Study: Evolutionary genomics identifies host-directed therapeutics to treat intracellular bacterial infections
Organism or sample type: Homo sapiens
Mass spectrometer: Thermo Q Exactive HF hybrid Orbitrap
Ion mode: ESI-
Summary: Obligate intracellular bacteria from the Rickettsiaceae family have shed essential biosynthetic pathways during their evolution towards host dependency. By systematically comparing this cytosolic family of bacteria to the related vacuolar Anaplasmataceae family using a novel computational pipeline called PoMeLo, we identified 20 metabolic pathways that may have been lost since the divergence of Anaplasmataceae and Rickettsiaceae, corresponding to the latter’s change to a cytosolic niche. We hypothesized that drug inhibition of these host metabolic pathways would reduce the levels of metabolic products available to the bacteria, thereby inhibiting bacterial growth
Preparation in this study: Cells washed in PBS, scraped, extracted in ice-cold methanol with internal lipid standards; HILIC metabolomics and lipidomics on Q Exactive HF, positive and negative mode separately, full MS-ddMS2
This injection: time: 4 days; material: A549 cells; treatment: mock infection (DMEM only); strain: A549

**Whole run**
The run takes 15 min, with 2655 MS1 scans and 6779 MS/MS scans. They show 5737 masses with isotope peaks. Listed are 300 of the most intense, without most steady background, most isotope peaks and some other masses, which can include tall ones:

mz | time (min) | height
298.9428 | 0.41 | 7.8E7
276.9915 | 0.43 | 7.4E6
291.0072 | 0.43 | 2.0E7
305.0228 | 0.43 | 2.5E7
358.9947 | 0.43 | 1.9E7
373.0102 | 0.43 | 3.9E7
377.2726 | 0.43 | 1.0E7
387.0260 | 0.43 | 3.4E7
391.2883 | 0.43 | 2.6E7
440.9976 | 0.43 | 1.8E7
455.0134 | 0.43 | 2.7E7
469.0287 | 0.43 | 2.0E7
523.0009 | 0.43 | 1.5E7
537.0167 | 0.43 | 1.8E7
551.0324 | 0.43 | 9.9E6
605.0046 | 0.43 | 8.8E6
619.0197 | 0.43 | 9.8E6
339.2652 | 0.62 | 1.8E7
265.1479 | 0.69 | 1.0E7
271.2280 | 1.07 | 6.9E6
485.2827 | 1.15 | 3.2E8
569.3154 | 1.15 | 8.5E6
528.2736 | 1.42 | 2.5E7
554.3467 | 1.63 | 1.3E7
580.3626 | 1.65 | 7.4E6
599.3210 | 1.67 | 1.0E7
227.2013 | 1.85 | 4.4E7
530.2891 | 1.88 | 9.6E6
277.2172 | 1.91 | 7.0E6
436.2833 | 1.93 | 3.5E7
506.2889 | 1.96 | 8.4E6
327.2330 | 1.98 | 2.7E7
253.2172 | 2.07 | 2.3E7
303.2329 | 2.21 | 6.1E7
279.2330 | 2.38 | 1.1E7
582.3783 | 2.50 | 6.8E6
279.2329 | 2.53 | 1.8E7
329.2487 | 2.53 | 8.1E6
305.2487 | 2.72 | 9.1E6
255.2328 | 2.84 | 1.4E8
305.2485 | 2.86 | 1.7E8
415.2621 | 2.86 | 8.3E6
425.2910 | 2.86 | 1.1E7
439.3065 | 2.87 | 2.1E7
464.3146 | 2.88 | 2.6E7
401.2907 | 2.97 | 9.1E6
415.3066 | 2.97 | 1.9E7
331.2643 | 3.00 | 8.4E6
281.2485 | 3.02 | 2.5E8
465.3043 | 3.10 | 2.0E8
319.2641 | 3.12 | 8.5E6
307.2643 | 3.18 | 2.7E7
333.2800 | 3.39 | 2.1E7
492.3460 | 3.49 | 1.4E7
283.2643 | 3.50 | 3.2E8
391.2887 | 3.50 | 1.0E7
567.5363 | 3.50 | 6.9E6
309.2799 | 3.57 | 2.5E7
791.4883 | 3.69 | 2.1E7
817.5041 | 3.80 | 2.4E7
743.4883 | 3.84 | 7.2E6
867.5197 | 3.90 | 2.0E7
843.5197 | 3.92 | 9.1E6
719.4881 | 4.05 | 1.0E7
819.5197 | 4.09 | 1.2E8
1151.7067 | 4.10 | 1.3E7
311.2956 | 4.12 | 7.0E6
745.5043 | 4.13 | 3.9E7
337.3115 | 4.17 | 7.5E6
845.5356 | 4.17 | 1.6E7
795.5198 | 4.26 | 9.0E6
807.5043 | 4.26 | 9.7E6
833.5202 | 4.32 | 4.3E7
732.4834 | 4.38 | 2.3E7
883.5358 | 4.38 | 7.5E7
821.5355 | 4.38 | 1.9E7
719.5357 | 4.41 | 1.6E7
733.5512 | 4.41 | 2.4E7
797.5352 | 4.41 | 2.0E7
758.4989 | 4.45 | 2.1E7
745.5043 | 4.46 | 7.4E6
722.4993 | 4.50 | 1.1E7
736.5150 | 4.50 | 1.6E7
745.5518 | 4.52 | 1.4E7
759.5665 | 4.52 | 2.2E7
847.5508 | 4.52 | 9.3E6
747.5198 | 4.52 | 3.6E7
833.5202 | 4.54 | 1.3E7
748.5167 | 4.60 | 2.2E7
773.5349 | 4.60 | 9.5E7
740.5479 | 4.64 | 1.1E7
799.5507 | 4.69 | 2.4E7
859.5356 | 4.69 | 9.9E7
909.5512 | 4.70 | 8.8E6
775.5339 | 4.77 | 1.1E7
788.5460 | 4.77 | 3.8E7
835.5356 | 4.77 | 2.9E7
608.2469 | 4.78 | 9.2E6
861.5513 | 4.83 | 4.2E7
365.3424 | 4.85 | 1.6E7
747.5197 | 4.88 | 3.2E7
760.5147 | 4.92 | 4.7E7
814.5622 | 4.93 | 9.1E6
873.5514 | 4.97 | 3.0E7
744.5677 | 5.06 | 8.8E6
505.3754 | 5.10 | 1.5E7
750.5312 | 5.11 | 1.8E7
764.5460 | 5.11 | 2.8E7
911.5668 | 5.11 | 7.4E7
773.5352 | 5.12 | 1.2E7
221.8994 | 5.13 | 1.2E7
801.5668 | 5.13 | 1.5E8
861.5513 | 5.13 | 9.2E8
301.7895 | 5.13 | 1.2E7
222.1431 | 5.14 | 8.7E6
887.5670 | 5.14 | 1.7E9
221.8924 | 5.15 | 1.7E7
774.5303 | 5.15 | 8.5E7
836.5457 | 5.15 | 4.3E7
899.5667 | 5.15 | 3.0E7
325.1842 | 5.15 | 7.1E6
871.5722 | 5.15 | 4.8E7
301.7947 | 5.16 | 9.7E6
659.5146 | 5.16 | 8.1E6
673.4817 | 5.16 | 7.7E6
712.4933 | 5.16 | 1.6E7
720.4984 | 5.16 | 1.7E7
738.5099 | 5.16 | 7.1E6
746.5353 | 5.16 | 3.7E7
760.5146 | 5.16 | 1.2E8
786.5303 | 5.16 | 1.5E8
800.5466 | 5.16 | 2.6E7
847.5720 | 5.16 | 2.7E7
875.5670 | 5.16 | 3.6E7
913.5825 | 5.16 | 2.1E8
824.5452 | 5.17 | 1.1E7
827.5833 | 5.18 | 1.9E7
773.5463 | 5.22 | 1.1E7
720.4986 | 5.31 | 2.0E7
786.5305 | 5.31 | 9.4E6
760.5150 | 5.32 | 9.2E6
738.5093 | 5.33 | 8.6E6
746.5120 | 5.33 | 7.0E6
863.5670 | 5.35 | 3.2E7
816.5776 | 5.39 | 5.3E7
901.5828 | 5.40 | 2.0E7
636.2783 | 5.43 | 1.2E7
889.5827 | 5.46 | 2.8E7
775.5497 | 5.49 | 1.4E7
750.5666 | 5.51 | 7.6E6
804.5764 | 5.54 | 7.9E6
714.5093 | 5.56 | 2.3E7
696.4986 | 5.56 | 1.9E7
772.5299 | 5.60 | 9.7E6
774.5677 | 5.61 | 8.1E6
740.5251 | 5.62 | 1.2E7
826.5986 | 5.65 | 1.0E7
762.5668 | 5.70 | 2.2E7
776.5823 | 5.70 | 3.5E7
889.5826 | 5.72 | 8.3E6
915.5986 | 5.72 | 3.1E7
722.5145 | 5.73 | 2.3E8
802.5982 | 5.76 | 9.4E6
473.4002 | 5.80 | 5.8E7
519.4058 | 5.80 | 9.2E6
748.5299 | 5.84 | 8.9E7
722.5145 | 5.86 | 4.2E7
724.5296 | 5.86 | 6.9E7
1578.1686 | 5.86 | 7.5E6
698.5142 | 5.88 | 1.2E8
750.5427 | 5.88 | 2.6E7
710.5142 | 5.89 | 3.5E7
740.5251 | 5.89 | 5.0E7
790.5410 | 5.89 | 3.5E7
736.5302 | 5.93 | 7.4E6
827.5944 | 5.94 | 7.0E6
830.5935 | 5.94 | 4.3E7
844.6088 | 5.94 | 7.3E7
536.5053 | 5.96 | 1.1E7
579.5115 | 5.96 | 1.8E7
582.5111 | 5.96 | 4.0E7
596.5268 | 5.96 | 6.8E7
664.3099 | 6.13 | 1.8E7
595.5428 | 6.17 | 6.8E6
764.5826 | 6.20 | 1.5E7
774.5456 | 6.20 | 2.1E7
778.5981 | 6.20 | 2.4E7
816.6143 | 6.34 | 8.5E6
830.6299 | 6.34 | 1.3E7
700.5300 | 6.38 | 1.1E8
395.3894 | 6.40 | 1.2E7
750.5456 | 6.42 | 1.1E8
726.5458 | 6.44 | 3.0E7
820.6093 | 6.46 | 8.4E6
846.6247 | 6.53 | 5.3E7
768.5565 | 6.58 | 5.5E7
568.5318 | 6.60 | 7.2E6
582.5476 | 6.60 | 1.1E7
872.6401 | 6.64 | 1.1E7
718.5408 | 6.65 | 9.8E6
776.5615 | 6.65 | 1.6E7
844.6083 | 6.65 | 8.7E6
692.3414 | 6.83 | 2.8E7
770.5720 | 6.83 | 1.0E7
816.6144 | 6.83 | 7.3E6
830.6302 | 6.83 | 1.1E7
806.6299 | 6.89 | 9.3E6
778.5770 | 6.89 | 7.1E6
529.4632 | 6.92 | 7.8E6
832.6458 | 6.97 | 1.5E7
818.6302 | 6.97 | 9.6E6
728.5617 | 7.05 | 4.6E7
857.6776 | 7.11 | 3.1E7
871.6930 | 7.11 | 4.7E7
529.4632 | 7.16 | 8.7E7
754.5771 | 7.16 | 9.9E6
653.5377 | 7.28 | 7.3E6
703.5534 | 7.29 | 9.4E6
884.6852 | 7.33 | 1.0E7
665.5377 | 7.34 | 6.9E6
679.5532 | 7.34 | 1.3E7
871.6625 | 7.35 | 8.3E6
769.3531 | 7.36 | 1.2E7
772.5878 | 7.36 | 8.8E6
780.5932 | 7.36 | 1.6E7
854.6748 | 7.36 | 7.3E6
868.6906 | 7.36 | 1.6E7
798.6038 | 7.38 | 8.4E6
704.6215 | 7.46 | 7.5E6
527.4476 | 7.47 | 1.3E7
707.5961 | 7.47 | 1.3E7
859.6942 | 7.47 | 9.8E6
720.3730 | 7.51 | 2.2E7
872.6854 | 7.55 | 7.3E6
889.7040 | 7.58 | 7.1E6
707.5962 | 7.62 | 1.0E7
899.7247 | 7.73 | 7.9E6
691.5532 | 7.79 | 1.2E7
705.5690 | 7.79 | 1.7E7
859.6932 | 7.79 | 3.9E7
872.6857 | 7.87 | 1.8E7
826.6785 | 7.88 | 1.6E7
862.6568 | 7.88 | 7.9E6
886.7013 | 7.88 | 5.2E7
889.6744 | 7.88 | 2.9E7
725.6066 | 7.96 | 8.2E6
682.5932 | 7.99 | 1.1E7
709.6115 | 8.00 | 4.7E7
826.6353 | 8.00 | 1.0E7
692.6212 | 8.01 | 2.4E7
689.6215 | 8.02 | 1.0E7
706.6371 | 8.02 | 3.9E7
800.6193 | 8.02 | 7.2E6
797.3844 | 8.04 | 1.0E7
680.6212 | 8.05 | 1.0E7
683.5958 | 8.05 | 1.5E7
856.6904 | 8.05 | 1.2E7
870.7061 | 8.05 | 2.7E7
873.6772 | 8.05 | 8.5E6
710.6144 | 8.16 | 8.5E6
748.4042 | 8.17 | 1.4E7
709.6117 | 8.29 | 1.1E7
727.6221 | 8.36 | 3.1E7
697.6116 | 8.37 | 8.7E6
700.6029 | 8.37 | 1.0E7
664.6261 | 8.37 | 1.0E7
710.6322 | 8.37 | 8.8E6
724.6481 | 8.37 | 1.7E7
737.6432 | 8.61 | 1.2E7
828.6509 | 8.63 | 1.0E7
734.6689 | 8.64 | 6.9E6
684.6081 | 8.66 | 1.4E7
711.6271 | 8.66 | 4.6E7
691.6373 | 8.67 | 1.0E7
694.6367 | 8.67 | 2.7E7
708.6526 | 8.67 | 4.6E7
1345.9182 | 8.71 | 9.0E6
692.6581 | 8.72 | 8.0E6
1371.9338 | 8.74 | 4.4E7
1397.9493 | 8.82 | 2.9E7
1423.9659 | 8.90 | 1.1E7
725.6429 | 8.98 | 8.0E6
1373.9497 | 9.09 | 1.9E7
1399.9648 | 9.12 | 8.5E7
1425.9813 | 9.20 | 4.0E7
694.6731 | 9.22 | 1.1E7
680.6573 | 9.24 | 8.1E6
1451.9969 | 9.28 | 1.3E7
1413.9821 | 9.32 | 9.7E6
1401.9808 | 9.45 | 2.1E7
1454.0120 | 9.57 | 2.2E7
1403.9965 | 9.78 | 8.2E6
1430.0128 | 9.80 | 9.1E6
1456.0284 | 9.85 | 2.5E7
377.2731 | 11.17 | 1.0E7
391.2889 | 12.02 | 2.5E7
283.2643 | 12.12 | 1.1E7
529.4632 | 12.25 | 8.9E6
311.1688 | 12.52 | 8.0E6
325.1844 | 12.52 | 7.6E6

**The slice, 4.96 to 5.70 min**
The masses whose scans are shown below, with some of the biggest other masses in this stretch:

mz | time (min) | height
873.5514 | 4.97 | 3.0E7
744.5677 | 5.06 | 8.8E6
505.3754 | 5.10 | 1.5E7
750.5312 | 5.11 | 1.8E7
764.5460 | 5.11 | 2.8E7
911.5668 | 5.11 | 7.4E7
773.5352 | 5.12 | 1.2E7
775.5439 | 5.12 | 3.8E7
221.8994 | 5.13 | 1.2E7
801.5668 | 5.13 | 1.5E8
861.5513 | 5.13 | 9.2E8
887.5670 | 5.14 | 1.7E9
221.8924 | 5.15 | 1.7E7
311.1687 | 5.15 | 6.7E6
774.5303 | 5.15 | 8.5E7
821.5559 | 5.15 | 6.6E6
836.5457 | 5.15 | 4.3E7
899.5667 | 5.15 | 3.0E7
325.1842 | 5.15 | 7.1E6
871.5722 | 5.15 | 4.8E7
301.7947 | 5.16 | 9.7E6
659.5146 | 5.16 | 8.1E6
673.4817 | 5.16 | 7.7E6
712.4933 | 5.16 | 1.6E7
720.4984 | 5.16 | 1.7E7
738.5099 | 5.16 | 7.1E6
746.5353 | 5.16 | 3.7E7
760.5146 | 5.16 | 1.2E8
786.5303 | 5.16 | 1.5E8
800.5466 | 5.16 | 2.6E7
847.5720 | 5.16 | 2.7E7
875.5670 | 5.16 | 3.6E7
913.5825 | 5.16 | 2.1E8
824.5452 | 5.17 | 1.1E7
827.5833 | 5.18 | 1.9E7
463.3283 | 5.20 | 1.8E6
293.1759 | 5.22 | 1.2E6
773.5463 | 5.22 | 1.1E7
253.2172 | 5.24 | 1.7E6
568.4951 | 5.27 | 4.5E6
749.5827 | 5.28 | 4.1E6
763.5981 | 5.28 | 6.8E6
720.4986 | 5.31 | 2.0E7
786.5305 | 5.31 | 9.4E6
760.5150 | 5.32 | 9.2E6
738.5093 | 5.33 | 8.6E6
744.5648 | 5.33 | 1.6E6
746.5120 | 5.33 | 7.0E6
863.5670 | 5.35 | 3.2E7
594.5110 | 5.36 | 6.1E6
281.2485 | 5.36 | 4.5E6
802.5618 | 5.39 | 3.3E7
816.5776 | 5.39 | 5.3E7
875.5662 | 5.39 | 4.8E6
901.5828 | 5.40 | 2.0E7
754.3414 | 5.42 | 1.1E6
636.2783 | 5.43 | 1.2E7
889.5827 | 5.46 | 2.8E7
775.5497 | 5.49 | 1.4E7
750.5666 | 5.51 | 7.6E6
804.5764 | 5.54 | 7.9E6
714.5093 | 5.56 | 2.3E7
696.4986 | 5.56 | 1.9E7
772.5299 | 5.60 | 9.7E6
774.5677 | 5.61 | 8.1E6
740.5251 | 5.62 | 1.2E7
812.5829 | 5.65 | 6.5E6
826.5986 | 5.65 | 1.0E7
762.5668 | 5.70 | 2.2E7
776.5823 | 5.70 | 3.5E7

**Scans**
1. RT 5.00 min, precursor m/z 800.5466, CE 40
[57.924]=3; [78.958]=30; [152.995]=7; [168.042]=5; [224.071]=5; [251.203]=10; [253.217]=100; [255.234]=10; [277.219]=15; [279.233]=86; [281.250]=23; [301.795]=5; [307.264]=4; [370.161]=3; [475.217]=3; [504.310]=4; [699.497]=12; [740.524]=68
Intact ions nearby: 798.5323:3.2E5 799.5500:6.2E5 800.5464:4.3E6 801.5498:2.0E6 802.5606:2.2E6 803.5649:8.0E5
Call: Fragments are those of a phosphatidylcholine. Mass fits PC 16:1_18:2, C42H78NO8P, as [M+HCOO]-.
Peak formulas, by exact mass:
  152.995 C3H6O5P-
  168.042 C4H11NO4P-
  224.071 C14H10NO2-
  253.217 C16H29O2-
  255.234 C16H31O2-
  279.233 C18H31O2-
  699.497 C39H72O8P-
  740.524 C41H75NO8P- (C2H4O2 lost)

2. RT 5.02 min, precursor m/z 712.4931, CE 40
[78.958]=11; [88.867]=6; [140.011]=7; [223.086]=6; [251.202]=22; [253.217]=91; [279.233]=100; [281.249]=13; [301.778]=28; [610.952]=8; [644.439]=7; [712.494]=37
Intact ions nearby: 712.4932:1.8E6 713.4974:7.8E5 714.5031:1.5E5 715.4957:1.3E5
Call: Level 3: PE 16:1_18:2 | C39H72NO8P | [M-H]-.
Peak formulas, by exact mass:
  140.011 C2H7NO4P-
  251.202 C16H27O2-
  253.217 C16H29O2-
  279.233 C18H31O2-
  281.249 C18H33O2-
  712.494 precursor

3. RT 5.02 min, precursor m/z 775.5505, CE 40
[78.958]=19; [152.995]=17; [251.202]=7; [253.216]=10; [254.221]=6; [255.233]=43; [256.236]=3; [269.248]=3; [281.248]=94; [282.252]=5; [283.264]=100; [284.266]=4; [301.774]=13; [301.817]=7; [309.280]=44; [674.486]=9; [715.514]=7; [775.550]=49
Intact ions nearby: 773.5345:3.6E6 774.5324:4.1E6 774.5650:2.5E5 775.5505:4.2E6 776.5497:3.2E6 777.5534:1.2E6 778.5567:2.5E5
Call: phosphatidylglycerol (or its isomer BMP); PG 36:1; C42H81O10P; [M-H]-.
Peak formulas, by exact mass:
  251.202 C16H27O2-
  253.216 C16H29O2-
  255.233 C16H31O2-
  281.248 C18H33O2-
  283.264 C18H35O2-
  309.280 C20H37O2-
  775.550 precursor

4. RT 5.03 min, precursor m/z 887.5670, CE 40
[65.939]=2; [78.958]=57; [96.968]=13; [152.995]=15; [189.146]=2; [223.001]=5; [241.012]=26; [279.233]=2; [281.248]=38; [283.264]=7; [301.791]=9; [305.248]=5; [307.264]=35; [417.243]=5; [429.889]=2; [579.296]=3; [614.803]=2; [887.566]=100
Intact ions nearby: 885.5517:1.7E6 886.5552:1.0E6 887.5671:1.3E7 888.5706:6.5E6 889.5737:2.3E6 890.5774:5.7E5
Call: The fragments point to phosphatidylinositol: PI 18:1_20:2, C47H85O13P, [M-H]-.
Peak formulas, by exact mass:
  152.995 C3H6O5P-
  223.001 C6H8O7P-
  241.012 C6H10O8P-
  281.248 C18H33O2-
  283.264 C18H35O2-
  305.248 C20H33O2-
  307.264 C20H35O2-
  417.243 C28H33O3-
  887.566 precursor

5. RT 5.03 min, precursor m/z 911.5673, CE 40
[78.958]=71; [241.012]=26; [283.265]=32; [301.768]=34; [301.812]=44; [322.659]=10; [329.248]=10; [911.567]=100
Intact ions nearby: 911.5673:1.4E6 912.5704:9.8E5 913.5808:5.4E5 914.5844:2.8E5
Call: Lipid: PI 18:0_22:5 (C49H85O13P, [M-H]-).
Peak formulas, by exact mass:
  241.012 C6H10O8P-
  329.248 C22H33O2-
  911.567 precursor

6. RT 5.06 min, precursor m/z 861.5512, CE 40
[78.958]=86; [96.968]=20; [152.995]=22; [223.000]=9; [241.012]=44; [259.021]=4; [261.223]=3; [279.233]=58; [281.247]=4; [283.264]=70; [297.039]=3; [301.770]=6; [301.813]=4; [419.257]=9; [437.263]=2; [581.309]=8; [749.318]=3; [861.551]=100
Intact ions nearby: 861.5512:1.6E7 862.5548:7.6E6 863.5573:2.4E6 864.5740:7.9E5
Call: phosphatidylinositol; PI 18:0_18:2; C45H83O13P; [M-H]-.
Peak formulas, by exact mass:
  152.995 C3H6O5P-
  223.000 C6H8O7P-
  241.012 C6H10O8P-
  279.233 C18H31O2-
  283.264 C18H35O2-
  419.257 C21H40O6P-
  581.309 C27H50O11P-
  861.551 precursor

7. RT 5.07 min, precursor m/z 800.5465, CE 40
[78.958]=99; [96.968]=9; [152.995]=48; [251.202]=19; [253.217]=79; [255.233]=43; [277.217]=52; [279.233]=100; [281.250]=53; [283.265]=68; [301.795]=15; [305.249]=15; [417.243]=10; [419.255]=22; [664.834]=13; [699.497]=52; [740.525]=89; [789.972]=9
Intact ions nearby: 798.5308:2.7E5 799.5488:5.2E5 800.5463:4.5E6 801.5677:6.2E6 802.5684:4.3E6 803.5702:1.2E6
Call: Level 3: PC 34:3 | C42H78NO8P | [M+HCOO]-.
Peak formulas, by exact mass:
  152.995 C3H6O5P-
  251.202 C16H27O2-
  253.217 C16H29O2-
  255.233 C16H31O2-
  277.217 C18H29O2-
  279.233 C18H31O2-
  283.265 C18H35O2-
  305.249 C20H33O2-
  417.243 C28H33O3-
  419.255 C21H40O6P-
  699.497 C39H72O8P-
  740.525 C41H75NO8P- (C2H4O2 lost)

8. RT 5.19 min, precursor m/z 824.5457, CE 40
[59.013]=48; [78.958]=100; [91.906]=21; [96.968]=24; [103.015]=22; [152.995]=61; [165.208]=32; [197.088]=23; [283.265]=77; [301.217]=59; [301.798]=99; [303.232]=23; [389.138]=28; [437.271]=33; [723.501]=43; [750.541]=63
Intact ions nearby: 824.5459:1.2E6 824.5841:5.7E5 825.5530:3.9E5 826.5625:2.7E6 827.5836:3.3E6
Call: Best ion formula, uncertain: C45H79NO10P-. Class: Glycerophospholipids.
Peak formulas, by exact mass:
  78.958 O3P-
  152.995 C3H6O5P-
  283.265 C18H35O2-
  301.217 C20H29O2-
  303.232 C20H31O2-
  389.138 C17H26O8P-
  437.271 C31H35NO-•
  723.501 C44H70NO5P-•

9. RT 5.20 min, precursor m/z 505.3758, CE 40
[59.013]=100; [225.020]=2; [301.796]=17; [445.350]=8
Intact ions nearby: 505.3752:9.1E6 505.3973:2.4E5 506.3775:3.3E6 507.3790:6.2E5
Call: Best ion formula, uncertain: C27H53O8-. This scan alone may not settle the call.

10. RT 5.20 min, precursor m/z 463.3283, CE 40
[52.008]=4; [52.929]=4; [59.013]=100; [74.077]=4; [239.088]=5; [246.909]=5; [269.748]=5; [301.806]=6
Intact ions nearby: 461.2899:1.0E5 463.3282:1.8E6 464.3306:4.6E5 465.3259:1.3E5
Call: Best ion formula, uncertain: C24H47O8-.

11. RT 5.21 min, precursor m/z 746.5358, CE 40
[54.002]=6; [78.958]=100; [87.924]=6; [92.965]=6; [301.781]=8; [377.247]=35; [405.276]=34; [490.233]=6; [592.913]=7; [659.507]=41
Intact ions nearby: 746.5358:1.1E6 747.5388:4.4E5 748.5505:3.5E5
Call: Best ion formula, uncertain: C40H77NO9P-. Another ion of the same compound would help confirm this.

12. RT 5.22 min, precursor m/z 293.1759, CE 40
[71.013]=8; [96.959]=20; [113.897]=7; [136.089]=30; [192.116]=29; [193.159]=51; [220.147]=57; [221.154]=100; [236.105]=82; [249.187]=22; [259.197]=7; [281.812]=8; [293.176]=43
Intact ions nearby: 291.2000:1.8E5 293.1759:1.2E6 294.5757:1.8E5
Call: Formula candidates: C17H25O4- 0.74. Under C17H25O4-: fragments: 221.154 C14H21O2-, 193.159 C13H21O-, 71.013 C3H3O2-. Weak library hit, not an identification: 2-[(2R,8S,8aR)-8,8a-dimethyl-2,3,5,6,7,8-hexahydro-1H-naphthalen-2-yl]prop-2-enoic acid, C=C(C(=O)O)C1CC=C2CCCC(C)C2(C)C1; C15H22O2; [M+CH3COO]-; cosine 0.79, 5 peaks.

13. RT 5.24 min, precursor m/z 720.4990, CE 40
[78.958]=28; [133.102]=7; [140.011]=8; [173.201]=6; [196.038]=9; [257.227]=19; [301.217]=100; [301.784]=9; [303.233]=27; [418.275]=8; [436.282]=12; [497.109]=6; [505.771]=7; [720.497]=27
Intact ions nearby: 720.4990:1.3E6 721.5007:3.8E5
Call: Tentatively the lipid PE O-36:6 (C41H72NO7P, [M-H]-).
Peak formulas, by exact mass:
  78.958 O3P-
  133.102 C10H13-
  196.038 C5H11NO5P-
  257.227 C19H29-
  301.217 C20H29O2-
  303.233 C20H31O2-
  436.282 C21H43NO6P-
  720.497 precursor

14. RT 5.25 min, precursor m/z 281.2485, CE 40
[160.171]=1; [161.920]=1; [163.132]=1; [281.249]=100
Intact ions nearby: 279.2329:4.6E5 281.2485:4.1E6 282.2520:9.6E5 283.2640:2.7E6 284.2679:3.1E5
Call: The ion is C18H33O2-. This scan alone may not settle the call.

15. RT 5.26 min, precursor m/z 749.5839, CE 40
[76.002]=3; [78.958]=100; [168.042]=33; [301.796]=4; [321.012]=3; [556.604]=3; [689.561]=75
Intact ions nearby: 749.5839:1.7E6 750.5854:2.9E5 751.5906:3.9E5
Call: Lipid: SM 34:0;O2 (C39H81N2O6P, [M+HCOO]-).
Peak formulas, by exact mass:
  168.042 C4H11NO4P-
  689.561 C38H78N2O6P- (C2H4O2 lost)

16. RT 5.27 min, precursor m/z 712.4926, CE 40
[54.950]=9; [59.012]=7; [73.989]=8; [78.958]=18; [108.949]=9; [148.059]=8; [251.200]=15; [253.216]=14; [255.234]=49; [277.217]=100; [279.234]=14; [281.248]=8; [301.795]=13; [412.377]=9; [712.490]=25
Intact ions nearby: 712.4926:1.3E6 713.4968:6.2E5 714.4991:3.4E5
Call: Tentatively the lipid PE 34:3 (C39H72NO8P, [M-H]-). This scan alone may not settle the call.
Peak formulas, by exact mass:
  73.989 CNO3-
  78.958 O3P-
  277.217 C18H29O2-
  281.248 C18H33O2-
  712.490 precursor

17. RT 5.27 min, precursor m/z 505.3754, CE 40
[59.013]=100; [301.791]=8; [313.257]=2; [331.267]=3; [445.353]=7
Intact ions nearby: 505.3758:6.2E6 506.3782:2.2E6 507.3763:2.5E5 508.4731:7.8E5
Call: Best ion formula, uncertain: C27H53O8-. This scan alone may not settle the call.

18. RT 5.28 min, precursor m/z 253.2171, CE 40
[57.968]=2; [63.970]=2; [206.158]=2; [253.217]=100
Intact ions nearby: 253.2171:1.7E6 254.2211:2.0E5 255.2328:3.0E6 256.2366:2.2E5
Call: Best ion formula, uncertain: C16H29O2-. This scan alone may not settle the call.

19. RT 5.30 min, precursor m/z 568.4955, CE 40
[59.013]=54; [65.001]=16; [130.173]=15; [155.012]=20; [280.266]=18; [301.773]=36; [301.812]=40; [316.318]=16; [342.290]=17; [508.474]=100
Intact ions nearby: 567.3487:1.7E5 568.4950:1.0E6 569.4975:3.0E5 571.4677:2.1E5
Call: Probably Cer 32:1;O2, C32H63NO3, as [M+CH3COO]-.

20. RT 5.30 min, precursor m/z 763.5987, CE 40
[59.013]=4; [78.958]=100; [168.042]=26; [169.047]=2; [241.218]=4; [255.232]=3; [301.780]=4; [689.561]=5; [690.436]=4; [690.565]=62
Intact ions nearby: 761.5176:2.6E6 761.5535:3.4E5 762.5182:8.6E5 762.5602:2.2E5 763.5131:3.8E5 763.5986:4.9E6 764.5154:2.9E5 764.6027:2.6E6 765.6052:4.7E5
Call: Comes out with scan 15, and together they fit one molecule, C39H81N2O6P, as [M+HCOO]- there and [M+CH3COO]- here. So this ion is probably C41H84N2O8P-.

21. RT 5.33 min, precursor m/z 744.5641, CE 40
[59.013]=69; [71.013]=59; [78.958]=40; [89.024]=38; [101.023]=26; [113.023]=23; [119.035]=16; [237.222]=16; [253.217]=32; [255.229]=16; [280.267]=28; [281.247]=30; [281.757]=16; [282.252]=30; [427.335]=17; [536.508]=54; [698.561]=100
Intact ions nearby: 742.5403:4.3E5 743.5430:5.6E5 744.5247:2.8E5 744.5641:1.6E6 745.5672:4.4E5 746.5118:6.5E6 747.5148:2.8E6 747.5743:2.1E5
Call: The ion is C41H78NO10-.

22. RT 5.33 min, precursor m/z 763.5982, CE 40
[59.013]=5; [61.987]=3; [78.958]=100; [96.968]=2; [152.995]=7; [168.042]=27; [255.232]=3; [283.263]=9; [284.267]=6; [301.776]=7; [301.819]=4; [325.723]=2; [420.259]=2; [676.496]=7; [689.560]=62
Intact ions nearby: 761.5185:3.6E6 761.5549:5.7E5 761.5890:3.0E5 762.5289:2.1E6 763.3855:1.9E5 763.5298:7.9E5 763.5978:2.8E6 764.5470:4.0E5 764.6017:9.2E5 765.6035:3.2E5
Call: Elutes with scan 15, and the two masses fit one molecule, C39H81N2O6P, as [M+HCOO]- there and [M+CH3COO]- here. The ion is then C41H84N2O8P-.

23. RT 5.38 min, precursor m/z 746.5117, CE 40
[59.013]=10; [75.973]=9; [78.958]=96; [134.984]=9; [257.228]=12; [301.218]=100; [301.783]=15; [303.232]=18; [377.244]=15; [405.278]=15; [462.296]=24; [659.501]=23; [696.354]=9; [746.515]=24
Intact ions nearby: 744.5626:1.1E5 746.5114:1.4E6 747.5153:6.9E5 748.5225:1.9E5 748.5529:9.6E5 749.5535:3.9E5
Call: Ion C43H73NO7P-, likely [M-H]- of C43H74NO7P; structure open.

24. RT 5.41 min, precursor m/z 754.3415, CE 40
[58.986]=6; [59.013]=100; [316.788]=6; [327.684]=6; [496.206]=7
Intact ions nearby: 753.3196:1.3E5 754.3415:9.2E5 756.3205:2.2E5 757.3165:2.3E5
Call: Formula candidates: C35H52N3O15- 0.09. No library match.

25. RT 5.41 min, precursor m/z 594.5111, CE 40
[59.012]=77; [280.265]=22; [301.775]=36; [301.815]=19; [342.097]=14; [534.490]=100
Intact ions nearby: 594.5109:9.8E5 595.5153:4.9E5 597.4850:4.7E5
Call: The ion is C36H68NO5-.

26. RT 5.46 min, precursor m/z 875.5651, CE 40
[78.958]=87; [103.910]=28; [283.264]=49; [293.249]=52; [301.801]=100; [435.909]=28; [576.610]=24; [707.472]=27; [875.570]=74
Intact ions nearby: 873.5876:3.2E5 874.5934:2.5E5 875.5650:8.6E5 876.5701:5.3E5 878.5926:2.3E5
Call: The ion is C46H84O13P-. This scan alone may not settle the call.

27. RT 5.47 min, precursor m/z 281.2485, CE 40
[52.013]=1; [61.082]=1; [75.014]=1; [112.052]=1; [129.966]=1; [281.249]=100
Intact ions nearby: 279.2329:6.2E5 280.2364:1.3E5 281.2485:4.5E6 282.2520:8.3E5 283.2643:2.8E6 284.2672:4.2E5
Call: Best ion formula, uncertain: C18H33O2-. This scan alone may not settle the call.

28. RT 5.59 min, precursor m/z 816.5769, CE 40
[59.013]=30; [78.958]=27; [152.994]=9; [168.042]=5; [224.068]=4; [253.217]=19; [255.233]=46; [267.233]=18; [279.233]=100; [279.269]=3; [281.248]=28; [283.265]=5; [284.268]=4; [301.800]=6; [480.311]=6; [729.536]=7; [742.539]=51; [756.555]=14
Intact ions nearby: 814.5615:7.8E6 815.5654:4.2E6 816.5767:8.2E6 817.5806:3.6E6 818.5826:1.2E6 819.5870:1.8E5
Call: Tentative: PC 34:2 (C42H80NO8P, [M+CH3COO]-).
Peak formulas, by exact mass:
  168.042 C4H11NO4P-
  253.217 C16H29O2-
  255.233 C16H31O2-
  279.233 C18H31O2-
  279.269 C19H35O-
  281.248 C18H33O2-
  742.539 C41H77NO8P- (C3H6O2 lost)

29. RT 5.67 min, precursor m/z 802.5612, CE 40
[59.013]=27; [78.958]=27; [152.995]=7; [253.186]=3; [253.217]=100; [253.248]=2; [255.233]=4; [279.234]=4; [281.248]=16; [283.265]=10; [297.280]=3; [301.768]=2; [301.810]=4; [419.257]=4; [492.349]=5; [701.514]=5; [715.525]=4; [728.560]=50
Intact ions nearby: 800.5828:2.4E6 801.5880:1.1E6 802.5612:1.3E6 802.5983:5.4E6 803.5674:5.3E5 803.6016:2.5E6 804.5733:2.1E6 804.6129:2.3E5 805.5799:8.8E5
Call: Appears at about the same time as scan 28, and the two masses fit one molecule, C42H80NO8P, as [M+CH3COO]- there and [M+HCOO]- here. From this scan alone: Probably PS 37:1, C43H82NO10P, as [M-H]-. The spectrum may be mixed.
Peak formulas, by exact mass:
  152.995 C3H6O5P-
  253.217 C16H29O2-
  255.233 C16H31O2-
  281.248 C18H33O2-
  283.265 C18H35O2-
  419.257 C21H40O6P-
  728.560 C41H79NO7P- (C2H2O3 lost)

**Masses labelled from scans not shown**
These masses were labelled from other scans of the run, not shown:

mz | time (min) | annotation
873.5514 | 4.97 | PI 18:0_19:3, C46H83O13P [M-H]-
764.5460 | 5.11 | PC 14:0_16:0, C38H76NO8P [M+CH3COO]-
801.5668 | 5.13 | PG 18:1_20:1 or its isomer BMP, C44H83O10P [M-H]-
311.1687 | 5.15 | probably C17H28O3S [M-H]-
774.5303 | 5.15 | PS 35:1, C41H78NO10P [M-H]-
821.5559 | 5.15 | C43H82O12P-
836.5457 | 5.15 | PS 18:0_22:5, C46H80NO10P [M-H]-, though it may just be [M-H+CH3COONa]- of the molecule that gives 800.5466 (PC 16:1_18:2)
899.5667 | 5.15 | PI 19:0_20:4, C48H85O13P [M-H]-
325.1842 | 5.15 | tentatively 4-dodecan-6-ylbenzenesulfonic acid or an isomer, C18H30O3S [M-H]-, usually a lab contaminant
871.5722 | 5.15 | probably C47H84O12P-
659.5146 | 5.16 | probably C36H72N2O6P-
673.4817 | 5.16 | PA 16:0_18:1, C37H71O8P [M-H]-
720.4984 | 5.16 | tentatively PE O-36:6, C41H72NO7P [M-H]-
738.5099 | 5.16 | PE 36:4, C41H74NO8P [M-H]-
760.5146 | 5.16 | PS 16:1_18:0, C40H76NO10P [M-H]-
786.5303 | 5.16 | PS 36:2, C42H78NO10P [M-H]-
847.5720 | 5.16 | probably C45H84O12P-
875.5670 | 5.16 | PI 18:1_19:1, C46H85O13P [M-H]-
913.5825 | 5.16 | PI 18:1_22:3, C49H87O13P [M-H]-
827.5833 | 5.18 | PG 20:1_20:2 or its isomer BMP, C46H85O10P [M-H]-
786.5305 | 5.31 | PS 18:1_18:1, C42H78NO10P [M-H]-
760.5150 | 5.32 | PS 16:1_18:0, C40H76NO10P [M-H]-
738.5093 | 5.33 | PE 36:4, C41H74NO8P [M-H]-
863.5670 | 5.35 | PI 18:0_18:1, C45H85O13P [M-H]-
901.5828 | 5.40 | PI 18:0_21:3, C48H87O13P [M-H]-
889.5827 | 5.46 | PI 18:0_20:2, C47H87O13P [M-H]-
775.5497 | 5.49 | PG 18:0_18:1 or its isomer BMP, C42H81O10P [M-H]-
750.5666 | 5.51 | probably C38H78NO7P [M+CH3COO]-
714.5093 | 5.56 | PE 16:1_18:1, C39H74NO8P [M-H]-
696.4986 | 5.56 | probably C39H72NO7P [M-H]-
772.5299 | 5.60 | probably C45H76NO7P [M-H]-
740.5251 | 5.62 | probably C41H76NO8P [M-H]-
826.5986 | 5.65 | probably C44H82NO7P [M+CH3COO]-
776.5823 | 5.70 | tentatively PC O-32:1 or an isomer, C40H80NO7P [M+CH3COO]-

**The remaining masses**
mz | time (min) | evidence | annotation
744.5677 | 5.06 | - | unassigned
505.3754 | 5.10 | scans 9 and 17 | tentatively C27H53O8-
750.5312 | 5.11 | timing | probably [M+HCOO]- of the molecule that gives 764.5460 (PC 14:0_16:0)
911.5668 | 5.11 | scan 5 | PI 18:0_22:5, C49H85O13P [M-H]-
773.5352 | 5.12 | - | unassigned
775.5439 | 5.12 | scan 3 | PG 36:1 or its isomer BMP, C42H81O10P [M-H]-
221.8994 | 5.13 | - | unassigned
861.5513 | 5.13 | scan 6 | PI 18:0_18:2, C45H83O13P [M-H]-
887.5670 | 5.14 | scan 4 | PI 18:1_20:2, C47H85O13P [M-H]-
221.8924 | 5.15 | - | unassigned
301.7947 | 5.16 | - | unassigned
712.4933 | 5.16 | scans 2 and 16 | PE 16:1_18:2, C39H72NO8P [M-H]-
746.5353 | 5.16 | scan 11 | tentatively C40H77NO9P-
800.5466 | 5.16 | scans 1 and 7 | PC 16:1_18:2, C42H78NO8P [M+HCOO]-
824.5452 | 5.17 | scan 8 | tentatively C45H79NO10P-
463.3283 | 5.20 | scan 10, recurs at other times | tentatively C24H47O8- (perhaps background, or a peak's tail)
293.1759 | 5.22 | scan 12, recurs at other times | unassigned (perhaps background, or a peak's tail)
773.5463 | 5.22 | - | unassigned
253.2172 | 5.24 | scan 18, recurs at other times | tentatively C16H29O2- (perhaps background, or a peak's tail)
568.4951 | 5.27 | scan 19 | likely Cer 32:1;O2, C32H63NO3 [M+CH3COO]-
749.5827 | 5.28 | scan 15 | SM 34:0;O2, C39H81N2O6P [M+HCOO]-
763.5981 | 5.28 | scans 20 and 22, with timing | probably [M+CH3COO]- of the molecule that gives 749.5827 (SM 34:0;O2)
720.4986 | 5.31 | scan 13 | tentatively PE O-36:6, C41H72NO7P [M-H]-
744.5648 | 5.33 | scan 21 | probably C41H78NO10-
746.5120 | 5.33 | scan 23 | probably C43H74NO7P [M-H]-
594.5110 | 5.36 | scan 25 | probably C36H68NO5-
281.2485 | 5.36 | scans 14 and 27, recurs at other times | probably C18H33O2- (perhaps background, or a peak's tail)
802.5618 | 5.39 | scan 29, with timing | likely PS 37:1, C43H82NO10P [M-H]- (the spectrum may be mixed), though it may just be [M+HCOO]- of the molecule that gives 816.5776 (tentatively PC 34:2 or an isomer)
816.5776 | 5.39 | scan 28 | tentatively PC 34:2 or an isomer, C42H80NO8P [M+CH3COO]-
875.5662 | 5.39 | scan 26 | probably C46H84O13P-
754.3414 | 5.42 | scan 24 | unassigned
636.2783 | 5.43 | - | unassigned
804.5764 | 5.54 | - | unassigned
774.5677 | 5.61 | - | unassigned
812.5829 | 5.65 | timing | probably [M+HCOO]- of the molecule that gives 826.5986 (C44H82NO7P)
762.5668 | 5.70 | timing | probably [M+HCOO]- of the molecule that gives 776.5823 (tentatively PC O-32:1 or an isomer)

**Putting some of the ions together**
- At 5.11 min, 2 masses probably come from one molecule, PC 14:0_16:0 (C38H76NO8P): 764.5460 [M+CH3COO]- and 750.5312 [M+HCOO]-.
- At 5.28 min, 2 masses probably come from one molecule, SM 34:0;O2 (C39H81N2O6P): 749.5827 [M+HCOO]- and 763.5981 [M+CH3COO]-.
- At 5.65 min, 2 masses probably come from one molecule, C44H82NO7P: 826.5986 [M+CH3COO]- and 812.5829 [M+HCOO]-.
- At 5.70 min, 2 masses probably come from one molecule, tentatively PC O-32:1 or an isomer (C40H80NO7P): 776.5823 [M+CH3COO]- and 762.5668 [M+HCOO]-.